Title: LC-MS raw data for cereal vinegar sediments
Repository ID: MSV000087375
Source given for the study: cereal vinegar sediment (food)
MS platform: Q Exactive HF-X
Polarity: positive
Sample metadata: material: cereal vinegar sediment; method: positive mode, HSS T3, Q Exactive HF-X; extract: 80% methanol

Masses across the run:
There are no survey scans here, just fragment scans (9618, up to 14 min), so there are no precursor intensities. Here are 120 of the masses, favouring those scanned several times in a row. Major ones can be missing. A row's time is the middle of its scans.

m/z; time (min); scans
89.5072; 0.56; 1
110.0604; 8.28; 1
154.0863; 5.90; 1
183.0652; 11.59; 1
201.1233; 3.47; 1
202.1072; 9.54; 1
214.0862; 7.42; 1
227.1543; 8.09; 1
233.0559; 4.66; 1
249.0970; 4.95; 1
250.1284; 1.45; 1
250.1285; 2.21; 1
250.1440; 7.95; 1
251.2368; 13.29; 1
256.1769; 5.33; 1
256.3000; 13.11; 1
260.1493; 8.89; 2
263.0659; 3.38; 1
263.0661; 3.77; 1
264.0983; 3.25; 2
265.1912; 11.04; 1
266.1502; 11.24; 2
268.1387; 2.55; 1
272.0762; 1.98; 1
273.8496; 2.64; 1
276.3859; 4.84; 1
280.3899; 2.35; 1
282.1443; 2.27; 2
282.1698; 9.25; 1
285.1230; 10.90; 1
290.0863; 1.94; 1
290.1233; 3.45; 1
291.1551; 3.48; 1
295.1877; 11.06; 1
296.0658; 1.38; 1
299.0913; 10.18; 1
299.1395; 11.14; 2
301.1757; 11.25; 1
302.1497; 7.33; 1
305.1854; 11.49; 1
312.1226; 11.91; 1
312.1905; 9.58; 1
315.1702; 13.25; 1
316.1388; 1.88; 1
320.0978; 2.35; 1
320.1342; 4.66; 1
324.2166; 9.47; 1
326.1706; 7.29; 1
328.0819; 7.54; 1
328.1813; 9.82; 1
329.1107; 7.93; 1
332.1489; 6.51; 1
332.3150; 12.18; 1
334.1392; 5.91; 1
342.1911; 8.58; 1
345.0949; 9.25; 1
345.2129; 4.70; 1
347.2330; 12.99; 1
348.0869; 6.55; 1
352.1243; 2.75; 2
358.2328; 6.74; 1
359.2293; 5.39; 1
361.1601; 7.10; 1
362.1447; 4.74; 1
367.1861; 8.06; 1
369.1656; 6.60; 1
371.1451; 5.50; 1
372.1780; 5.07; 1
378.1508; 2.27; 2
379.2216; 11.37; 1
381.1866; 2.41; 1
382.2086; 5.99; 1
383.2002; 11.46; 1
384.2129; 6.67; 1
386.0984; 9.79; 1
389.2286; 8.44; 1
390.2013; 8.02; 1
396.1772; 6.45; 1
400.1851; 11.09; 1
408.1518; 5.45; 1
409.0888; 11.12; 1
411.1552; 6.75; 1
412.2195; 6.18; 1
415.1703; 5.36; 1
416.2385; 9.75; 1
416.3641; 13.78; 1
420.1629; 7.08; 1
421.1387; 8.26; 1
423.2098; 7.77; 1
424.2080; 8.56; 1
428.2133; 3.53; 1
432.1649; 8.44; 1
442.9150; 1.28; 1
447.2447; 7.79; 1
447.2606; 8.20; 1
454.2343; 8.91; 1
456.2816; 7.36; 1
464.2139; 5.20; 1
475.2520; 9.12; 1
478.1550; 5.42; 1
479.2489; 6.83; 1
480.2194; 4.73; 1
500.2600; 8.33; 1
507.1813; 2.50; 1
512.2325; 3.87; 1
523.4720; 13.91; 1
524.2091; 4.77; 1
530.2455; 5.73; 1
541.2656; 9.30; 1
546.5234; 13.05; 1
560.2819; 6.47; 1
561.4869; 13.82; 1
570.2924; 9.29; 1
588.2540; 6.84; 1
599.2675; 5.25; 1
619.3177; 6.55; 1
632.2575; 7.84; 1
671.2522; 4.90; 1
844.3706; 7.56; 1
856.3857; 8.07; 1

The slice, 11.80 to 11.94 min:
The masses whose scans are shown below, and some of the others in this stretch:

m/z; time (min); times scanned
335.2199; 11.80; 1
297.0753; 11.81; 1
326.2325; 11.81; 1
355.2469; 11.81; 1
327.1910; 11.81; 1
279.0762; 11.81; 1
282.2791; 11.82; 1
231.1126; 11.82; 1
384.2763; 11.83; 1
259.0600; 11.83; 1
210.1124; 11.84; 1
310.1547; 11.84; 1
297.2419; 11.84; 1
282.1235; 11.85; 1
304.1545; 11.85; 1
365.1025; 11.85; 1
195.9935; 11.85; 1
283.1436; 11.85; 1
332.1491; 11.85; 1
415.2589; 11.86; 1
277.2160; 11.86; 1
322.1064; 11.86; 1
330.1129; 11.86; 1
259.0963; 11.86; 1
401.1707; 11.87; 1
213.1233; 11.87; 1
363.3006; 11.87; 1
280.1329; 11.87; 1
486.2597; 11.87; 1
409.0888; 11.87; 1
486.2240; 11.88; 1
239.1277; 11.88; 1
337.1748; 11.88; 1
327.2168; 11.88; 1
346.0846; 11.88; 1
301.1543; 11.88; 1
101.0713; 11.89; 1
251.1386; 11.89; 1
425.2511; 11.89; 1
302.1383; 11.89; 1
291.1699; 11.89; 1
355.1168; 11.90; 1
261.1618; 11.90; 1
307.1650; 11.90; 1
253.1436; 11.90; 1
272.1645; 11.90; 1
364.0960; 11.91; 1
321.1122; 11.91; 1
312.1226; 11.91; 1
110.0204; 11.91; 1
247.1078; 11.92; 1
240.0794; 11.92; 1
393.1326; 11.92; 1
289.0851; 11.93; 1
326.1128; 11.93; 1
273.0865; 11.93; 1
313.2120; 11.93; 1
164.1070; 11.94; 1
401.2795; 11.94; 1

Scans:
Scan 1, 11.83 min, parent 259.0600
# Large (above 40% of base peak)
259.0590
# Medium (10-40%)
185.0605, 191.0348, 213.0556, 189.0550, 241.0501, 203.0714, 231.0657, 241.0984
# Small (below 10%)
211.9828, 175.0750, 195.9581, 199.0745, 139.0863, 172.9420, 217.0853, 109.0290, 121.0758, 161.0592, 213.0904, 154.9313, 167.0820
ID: Ranked ion formulas (unconfirmed): C14H11O5+, score 0.92. The first would be C14H10O5 as [M+H]+. Under C14H11O5+: assigned ions: 241.0501 C14H9O4+, 231.0657 C13H11O4+, 213.0556 C13H9O3+, 203.0714 C12H11O3+, 191.0348 C10H7O4+, 189.0550 C11H9O3+, 185.0605 C12H9O2+, 109.0290 C6H5O2+. Precursor loses H2O to 241.0501, CO to 231.0657, CH2O2 to 213.0556, C2H2O3 to 185.0605.

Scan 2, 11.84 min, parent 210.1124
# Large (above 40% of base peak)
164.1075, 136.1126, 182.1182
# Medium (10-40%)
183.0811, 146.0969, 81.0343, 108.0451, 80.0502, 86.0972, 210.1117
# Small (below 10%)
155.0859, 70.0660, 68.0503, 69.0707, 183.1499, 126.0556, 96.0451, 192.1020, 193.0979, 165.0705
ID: Ion formula C11H16NO3+; adduct and structure open.
Fragment ions: 68.0503 = C4H6N+ loss of C7H10O3; 69.0707 = C5H9+ loss of C6H7NO3; 70.0660 = C4H8N+ loss of C7H8O3; 80.0502 = C5H6N+ loss of C6H10O3; 81.0343 = C5H5O+ loss of C6H11NO2; 86.0972 = C5H12N+ loss of C6H4O3; 108.0451 = C6H6NO+ loss of C5H10O2; 126.0556 = C6H8NO2+ loss of C5H8O; 136.1126 = C9H14N+ loss of C2H2O3; 146.0969 = C10H12N+ loss of CH2O2 + H2O; 164.1075 = C10H14NO+ loss of CH2O2; 182.1182 = C10H16NO2+ loss of CO; 210.1117 = C11H16NO3+ precursor

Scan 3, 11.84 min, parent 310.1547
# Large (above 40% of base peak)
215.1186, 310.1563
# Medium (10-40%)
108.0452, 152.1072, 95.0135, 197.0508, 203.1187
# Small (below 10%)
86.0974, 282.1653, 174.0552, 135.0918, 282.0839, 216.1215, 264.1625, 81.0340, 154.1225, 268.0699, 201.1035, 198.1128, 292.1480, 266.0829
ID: Best formula C18H19N3O2 as [M+H]+; not identified further.
Fragment ions: 86.0974 = C5H12N+; 95.0135 = C5H3O2+; 108.0452 = C6H6NO+; 135.0918 = C8H11N2+ loss of C10H9NO2; 152.1072 = C9H14NO+ loss of C9H6N2O; 174.0552 = C10H8NO2+ loss of C8H12N2; 203.1187 = C12H15N2O+ loss of C6H5NO; 215.1186 = C13H15N2O+ loss of C5H5NO; 310.1563 = C18H20N3O2+ precursor

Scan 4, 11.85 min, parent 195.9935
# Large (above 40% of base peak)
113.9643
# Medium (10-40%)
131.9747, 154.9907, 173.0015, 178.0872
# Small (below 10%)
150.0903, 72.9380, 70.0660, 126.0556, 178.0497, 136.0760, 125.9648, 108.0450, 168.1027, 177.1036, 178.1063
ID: Likely inorganic or metal-containing ion.

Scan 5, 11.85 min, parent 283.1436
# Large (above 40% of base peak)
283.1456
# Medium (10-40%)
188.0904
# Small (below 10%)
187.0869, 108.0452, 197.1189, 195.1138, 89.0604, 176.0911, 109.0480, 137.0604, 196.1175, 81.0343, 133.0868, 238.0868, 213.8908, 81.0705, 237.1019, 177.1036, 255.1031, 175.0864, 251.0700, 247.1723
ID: Tentative composition C17H19N2O2+. This ion alone may not settle the call.

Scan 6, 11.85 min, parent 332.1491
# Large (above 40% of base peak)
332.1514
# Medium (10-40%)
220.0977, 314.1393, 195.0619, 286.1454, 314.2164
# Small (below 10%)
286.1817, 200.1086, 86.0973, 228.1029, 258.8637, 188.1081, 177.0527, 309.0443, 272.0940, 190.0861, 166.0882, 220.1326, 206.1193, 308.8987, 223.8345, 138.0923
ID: Ion C18H22NO5+, likely [M+H]+ of C18H21NO5; structure open.
Fragment ions: 86.0973 = C5H12N+; 138.0923 = C8H12NO+ loss of C10H10O4; 188.1081 = C12H14NO+ loss of C6H8O4; 200.1086 = C13H14NO+ loss of C5H8O4; 206.1193 = C12H16NO2+ loss of C6H6O3; 220.0977 = C12H14NO3+ loss of C6H8O2; 228.1029 = C14H14NO2+ loss of C4H8O3; 272.0940 = C15H14NO4+ loss of C3H8O; 286.1454 = C17H20NO3+ loss of CH2O2; 314.1393 = C18H20NO4+ loss of H2O; 332.1514 = C18H22NO5+ precursor
Candidates for C18H21NO5 [M+H]+, with the chance of each: Pretazettine, COC1C=CC23c4cc5c(cc4C(O)OC2CN(C)C3C1)OCO5, p=17%; Tazettine, COC1C=CC23c4cc5c(cc4COC2(O)CN(C)C3C1)OCO5, p=6%; none of these, p=77%

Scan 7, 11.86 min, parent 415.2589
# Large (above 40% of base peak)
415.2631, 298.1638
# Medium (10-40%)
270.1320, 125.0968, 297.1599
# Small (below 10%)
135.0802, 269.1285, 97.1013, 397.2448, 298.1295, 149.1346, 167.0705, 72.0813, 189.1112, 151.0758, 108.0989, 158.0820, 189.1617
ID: Low-mass fragments fit 158.0820 C7H12NO3+, 125.0968 C8H13O+, 97.1013 C7H13+, 72.0813 C4H10N+.

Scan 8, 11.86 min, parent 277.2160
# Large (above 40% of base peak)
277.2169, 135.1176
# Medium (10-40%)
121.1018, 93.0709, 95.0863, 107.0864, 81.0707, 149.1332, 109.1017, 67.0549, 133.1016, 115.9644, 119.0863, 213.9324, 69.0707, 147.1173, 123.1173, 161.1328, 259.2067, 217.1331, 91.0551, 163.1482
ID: Ion formula C18H29O2+; adduct and structure open.
Fragment ions: 67.0549 = C5H7+; 69.0707 = C5H9+; 81.0707 = C6H9+ loss of C12H20O2; 91.0551 = C7H7+ loss of C11H22O2; 93.0709 = C7H9+ loss of C11H20O2; 95.0863 = C7H11+ loss of C11H18O2; 107.0864 = C8H11+ loss of C10H18O2; 109.1017 = C8H13+ loss of C10H16O2; 119.0863 = C9H11+ loss of C9H18O2; 121.1018 = C9H13+ loss of C9H16O2; 123.1173 = C9H15+ loss of C9H14O2; 133.1016 = C10H13+ loss of C8H16O2; 135.1176 = C10H15+ loss of C8H14O2; 147.1173 = C11H15+ loss of C7H14O2; 149.1332 = C11H17+ loss of C7H12O2; 161.1328 = C12H17+ loss of C6H12O2; 163.1482 = C12H19+ loss of C6H10O2; 259.2067 = C18H27O+ loss of H2O; 277.2169 = C18H29O2+ precursor

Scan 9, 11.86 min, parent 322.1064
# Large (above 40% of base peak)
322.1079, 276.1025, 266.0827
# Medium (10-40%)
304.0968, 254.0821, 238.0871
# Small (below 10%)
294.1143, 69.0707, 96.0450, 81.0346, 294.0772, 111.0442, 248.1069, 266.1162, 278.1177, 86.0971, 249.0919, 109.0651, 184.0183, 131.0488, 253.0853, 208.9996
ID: Ion formula C19H16NO4+; adduct and structure open.
Fragment ions: 69.0707 = C5H9+; 81.0346 = C5H5O+; 96.0450 = C5H6NO+; 109.0651 = C7H9O+; 111.0442 = C6H7O2+; 131.0488 = C9H7O+ loss of C10H9NO3; 238.0871 = C15H12NO2+ loss of C4H4O2; 249.0919 = C17H13O2+ loss of C2H3NO2; 254.0821 = C15H12NO3+ loss of C4H4O; 266.0827 = C16H12NO3+ loss of C3H4O; 276.1025 = C18H14NO2+ loss of CH2O2; 294.0772 = C17H12NO4+ loss of C2H4; 294.1143 = C18H16NO3+ loss of CO; 322.1079 = C19H16NO4+ precursor

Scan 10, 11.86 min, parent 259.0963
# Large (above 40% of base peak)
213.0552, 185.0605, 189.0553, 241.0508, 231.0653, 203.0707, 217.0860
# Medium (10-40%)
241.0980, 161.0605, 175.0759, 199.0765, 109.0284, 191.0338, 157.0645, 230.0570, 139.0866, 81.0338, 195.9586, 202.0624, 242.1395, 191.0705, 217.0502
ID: Precursor loses C2H4 to 231.0653, C2H2O to 217.0860, C2H6O to 213.0552, C2H4O2 to 199.0765. Low-mass fragments fit 81.0338 C5H5O+.

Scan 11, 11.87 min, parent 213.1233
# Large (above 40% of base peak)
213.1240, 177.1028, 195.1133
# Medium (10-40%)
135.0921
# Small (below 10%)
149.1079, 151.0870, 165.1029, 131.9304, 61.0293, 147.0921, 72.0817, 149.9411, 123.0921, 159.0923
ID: Ion formula C10H17N2O3+; adduct and structure open.
Fragment ions: 61.0293 = C2H5O2+ loss of C8H12N2O; 135.0921 = C8H11N2+ loss of C2H6O3; 149.1079 = C9H13N2+ loss of CH2O2 + H2O; 151.0870 = C8H11N2O+ loss of C2H6O2; 165.1029 = C9H13N2O+ loss of CH4O2; 177.1028 = C10H13N2O+ loss of 2 H2O; 195.1133 = C10H15N2O2+ loss of H2O; 213.1240 = C10H17N2O3+ precursor

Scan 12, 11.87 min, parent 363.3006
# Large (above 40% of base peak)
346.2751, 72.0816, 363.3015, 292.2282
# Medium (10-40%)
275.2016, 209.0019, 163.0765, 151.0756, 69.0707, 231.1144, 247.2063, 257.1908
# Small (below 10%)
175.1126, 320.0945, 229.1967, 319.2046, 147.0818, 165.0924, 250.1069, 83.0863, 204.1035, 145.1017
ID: Ion C22H39N2O2+, likely [M+H]+ of C22H38N2O2; structure open.
Fragment ions: 69.0707 = C5H9+; 72.0816 = C4H10N+; 83.0863 = C6H11+; 145.1017 = C11H13+; 147.0818 = C10H11O+; 151.0756 = C9H11O2+; 163.0765 = C10H11O2+; 165.0924 = C10H13O2+ loss of C12H26N2; 175.1126 = C12H15O+ loss of C10H24N2O; 229.1967 = C17H25+ loss of C5H14N2O2; 247.2063 = C17H27O+ loss of C5H12N2O; 275.2016 = C18H27O2+ loss of C4H12N2; 292.2282 = C18H30NO2+ loss of C4H9N; 346.2751 = C22H36NO2+ loss of NH3; 363.3015 = C22H39N2O2+ precursor

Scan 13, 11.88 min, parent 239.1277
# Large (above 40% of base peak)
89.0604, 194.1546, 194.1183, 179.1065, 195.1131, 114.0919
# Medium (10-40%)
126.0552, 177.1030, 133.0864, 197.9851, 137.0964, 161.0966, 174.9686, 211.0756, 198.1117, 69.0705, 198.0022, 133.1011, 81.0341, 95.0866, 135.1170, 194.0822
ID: Precursor loses C2H4O2 to 179.1065. Low-mass fragments fit 137.0964 C9H13O+, 135.1170 C10H15+, 133.0864 C6H13O3+, 114.0919 C6H12NO+, 95.0866 C7H11+, 89.0604 C4H9O2+, 81.0341 C5H5O+, 69.0705 C5H9+.

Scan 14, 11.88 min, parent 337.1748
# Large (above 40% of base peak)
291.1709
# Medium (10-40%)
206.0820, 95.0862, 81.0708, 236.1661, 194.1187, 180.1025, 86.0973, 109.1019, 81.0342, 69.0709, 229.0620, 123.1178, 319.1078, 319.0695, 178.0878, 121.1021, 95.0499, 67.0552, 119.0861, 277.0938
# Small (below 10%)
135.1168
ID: Ion C17H25N2O5+, likely [M+H]+ of C17H24N2O5; structure open.
Fragment ions: 67.0552 = C5H7+; 69.0709 = C5H9+; 81.0342 = C5H5O+; 81.0708 = C6H9+; 86.0973 = C5H12N+; 95.0499 = C6H7O+; 95.0862 = C7H11+; 109.1019 = C8H13+; 119.0861 = C9H11+; 121.1021 = C9H13+; 123.1178 = C9H15+; 135.1168 = C10H15+; 178.0878 = C10H12NO2+ loss of C7H13NO3; 180.1025 = C10H14NO2+ loss of C7H11NO3; 194.1187 = C11H16NO2+ loss of C6H9NO3; 206.0820 = C11H12NO3+ loss of C6H13NO2; 236.1661 = C14H22NO2+ loss of C3H3NO3; 291.1709 = C16H23N2O3+ loss of CH2O2

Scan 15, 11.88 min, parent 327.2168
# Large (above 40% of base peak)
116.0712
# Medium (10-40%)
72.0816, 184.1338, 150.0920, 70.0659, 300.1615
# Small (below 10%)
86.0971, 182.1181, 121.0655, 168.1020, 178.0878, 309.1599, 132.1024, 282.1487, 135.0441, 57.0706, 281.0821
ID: Low-mass fragments fit 150.0920 C9H12NO+, 121.0655 C8H9O+, 116.0712 C5H10NO2+, 86.0971 C5H12N+, 72.0816 C4H10N+, 70.0659 C4H8N+.

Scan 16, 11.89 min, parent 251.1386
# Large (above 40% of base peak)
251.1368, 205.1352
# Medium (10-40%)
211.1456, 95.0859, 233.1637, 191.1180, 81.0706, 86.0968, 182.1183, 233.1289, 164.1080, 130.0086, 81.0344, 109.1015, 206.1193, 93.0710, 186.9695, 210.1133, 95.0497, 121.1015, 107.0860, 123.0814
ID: Ion C13H19N2O3+, likely [M+H]+ of C13H18N2O3; structure open.
Fragment ions: 81.0344 = C5H5O+ loss of C8H14N2O2; 81.0706 = C6H9+ loss of C7H10N2O3; 86.0968 = C5H12N+ loss of C8H7NO3; 93.0710 = C7H9+ loss of C6H10N2O3; 95.0497 = C6H7O+ loss of C7H12N2O2; 95.0859 = C7H11+ loss of C6H8N2O3; 107.0860 = C8H11+ loss of C5H8N2O3; 109.1015 = C8H13+ loss of C5H6N2O3; 121.1015 = C9H13+ loss of C4H6N2O3; 123.0814 = C8H11O+ loss of C5H8N2O2; 164.1080 = C10H14NO+ loss of C3H5NO2; 182.1183 = C10H16NO2+ loss of C3H3NO; 191.1180 = C11H15N2O+ loss of C2H4O2; 205.1352 = C12H17N2O+ loss of CH2O2; 206.1193 = C12H16NO2+ loss of CH3NO; 210.1133 = C11H16NO3+ loss of C2H3N; 233.1289 = C13H17N2O2+ loss of H2O
Candidates for C13H18N2O3 [M+H]+, with the chance of each: Heptabarb, CCC1(C2=CCCCCC2)C(=O)NC(=O)NC1=O, p=49%; none of these, p=51%

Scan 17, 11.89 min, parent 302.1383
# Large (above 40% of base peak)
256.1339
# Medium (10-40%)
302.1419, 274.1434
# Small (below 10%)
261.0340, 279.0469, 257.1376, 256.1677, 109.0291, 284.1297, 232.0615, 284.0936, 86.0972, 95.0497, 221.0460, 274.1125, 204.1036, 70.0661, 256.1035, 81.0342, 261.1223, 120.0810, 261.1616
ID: Ion formula C17H20NO4+; adduct and structure open.
Fragment ions: 86.0972 = C5H12N+; 95.0497 = C6H7O+; 109.0291 = C6H5O2+ loss of C11H15NO2; 232.0615 = C12H10NO4+ loss of C5H10; 256.1339 = C16H18NO2+ loss of CH2O2; 284.1297 = C17H18NO3+ loss of H2O; 302.1419 = C17H20NO4+ precursor
Candidates for C17H19NO4 [M+H]+, with the chance of each: 3-(4-nitrophenyl)adamantane-1-carboxylic acid, O=C(O)C12CC3CC(C1)CC(c1ccc([N+](=O)[O-])cc1)(C3)C2, p=5%; O=C(O)C(Cc1ccccc1)N1C(=O)C2CCCCC2C1=O, p=5%; none of these, p=90%

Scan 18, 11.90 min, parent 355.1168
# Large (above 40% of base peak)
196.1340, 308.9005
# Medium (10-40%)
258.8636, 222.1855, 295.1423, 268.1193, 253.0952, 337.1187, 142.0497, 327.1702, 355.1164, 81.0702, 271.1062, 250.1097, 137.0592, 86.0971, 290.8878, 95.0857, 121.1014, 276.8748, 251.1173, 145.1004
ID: Low-mass fragments fit 121.1014 C9H13+, 95.0857 C7H11+, 86.0971 C5H12N+, 81.0702 C6H9+.

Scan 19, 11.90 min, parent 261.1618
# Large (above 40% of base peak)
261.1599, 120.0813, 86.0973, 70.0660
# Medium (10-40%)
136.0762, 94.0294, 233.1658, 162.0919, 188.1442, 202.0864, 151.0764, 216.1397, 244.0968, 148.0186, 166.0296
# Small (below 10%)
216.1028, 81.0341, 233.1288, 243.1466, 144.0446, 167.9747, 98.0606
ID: Low-mass fragments fit 151.0764 C9H11O2+, 136.0762 C8H10NO+, 120.0813 C8H10N+, 98.0606 C5H8NO+, 94.0294 C5H4NO+, 86.0973 C5H12N+, 81.0341 C5H5O+, 70.0660 C4H8N+.

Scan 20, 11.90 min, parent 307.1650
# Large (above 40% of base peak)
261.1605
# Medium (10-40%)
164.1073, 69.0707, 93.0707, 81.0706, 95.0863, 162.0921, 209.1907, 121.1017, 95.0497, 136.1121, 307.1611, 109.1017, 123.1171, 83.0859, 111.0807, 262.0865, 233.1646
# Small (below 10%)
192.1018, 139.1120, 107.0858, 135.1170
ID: Ion C16H23N2O4+, likely [M+H]+ of C16H22N2O4; structure open.
Fragment ions: 69.0707 = C5H9+; 81.0706 = C6H9+; 83.0859 = C6H11+; 93.0707 = C7H9+; 95.0497 = C6H7O+; 95.0863 = C7H11+; 107.0858 = C8H11+; 109.1017 = C8H13+ loss of C8H10N2O4; 111.0807 = C7H11O+ loss of C9H12N2O3; 121.1017 = C9H13+ loss of C7H10N2O4; 123.1171 = C9H15+ loss of C7H8N2O4; 135.1170 = C10H15+ loss of C6H8N2O4; 136.1121 = C9H14N+ loss of C7H9NO4; 139.1120 = C9H15O+ loss of C7H8N2O3; 162.0921 = C10H12NO+ loss of C6H11NO3; 164.1073 = C10H14NO+ loss of C6H9NO3; 192.1018 = C11H14NO2+ loss of C5H9NO2; 261.1605 = C15H21N2O2+ loss of CH2O2

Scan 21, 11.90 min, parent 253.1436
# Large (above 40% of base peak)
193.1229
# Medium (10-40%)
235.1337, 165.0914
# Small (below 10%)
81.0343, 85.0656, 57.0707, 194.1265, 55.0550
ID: Ion C14H21O4+, likely [M+H]+ of C14H20O4; structure open.
Fragment ions: 57.0707 = C4H9+ loss of C10H12O4; 81.0343 = C5H5O+ loss of C9H16O3; 85.0656 = C5H9O+ loss of C9H12O3; 165.0914 = C10H13O2+ loss of C4H8O2; 193.1229 = C12H17O2+ loss of C2H4O2; 235.1337 = C14H19O3+ loss of H2O

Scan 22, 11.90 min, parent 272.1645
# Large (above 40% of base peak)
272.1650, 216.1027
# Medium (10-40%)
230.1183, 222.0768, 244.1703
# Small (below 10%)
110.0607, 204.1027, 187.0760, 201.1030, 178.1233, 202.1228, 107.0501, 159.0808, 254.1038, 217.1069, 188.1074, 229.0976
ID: Ion formula C17H22NO2+; adduct and structure open.
Fragment ions: 107.0501 = C7H7O+ loss of C10H15NO; 110.0607 = C6H8NO+ loss of C11H14O; 159.0808 = C11H11O+ loss of C6H11NO; 178.1233 = C11H16NO+ loss of C6H6O; 187.0760 = C12H11O2+ loss of C5H11N; 188.1074 = C12H14NO+ loss of C5H8O; 202.1228 = C13H16NO+ loss of C4H6O; 204.1027 = C12H14NO2+ loss of C5H8; 216.1027 = C13H14NO2+ loss of C4H8; 230.1183 = C14H16NO2+ loss of C3H6; 244.1703 = C16H22NO+ loss of CO; 272.1650 = C17H22NO2+ precursor

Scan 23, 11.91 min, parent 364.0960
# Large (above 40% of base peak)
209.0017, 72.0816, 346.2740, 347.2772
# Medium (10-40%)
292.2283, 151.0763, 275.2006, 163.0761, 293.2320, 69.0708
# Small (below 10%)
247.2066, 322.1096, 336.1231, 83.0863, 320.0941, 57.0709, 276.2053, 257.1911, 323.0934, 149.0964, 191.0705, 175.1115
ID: Low-mass fragments fit 151.0763 C9H11O2+, 83.0863 C6H11+, 72.0816 C4H10N+, 69.0708 C5H9+.

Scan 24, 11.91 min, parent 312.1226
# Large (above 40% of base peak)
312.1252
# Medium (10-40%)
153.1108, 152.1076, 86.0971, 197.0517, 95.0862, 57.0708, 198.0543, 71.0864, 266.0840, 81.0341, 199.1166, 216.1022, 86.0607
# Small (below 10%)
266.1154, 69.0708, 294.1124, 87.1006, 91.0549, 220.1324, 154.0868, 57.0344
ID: Ion formula C18H18NO4+; adduct and structure open. This ion alone may not settle the call.

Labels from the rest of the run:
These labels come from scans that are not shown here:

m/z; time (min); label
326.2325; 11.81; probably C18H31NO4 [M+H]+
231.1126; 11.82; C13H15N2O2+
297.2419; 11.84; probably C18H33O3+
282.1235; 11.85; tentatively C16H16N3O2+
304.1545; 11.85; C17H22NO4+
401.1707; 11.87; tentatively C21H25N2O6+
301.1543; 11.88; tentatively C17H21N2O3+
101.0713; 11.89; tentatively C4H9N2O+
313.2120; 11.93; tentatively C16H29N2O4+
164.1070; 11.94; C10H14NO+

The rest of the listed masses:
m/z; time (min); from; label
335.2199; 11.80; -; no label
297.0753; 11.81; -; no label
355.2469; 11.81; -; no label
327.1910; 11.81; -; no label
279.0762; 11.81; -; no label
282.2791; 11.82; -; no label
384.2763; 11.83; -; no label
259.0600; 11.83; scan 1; no label
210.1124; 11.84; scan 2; C11H16NO3+
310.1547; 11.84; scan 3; probably C18H19N3O2 [M+H]+
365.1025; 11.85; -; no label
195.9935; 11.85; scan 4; probably an inorganic or metal-containing ion
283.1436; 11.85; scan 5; tentatively C17H19N2O2+
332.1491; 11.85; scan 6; probably C18H21NO5 [M+H]+
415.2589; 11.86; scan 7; no label
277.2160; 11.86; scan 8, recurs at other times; C18H29O2+ (perhaps background, or a peak's tail)
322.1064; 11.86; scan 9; C19H16NO4+
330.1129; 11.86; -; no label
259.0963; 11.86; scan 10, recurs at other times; no label (perhaps background, or a peak's tail)
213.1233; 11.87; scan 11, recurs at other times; C10H17N2O3+ (perhaps background, or a peak's tail)
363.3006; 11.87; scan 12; probably C22H38N2O2 [M+H]+
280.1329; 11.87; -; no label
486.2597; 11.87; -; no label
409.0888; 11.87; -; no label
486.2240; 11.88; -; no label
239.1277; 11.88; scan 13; no label
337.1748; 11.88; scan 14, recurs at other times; probably C17H24N2O5 [M+H]+ (perhaps background, or a peak's tail)
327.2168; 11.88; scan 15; no label
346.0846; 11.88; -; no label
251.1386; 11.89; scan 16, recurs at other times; probably C13H18N2O3 [M+H]+ (perhaps background, or a peak's tail)
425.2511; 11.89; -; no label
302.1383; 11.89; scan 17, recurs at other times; C17H20NO4+ (perhaps background, or a peak's tail)
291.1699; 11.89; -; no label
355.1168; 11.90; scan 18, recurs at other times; no label (perhaps background, or a peak's tail)
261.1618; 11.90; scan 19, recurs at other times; no label (perhaps background, or a peak's tail)
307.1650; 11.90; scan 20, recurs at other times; probably C16H22N2O4 [M+H]+ (perhaps background, or a peak's tail)
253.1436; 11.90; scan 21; probably C14H20O4 [M+H]+
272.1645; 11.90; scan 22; C17H22NO2+
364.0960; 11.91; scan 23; no label
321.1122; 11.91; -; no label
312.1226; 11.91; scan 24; probably C18H18NO4+
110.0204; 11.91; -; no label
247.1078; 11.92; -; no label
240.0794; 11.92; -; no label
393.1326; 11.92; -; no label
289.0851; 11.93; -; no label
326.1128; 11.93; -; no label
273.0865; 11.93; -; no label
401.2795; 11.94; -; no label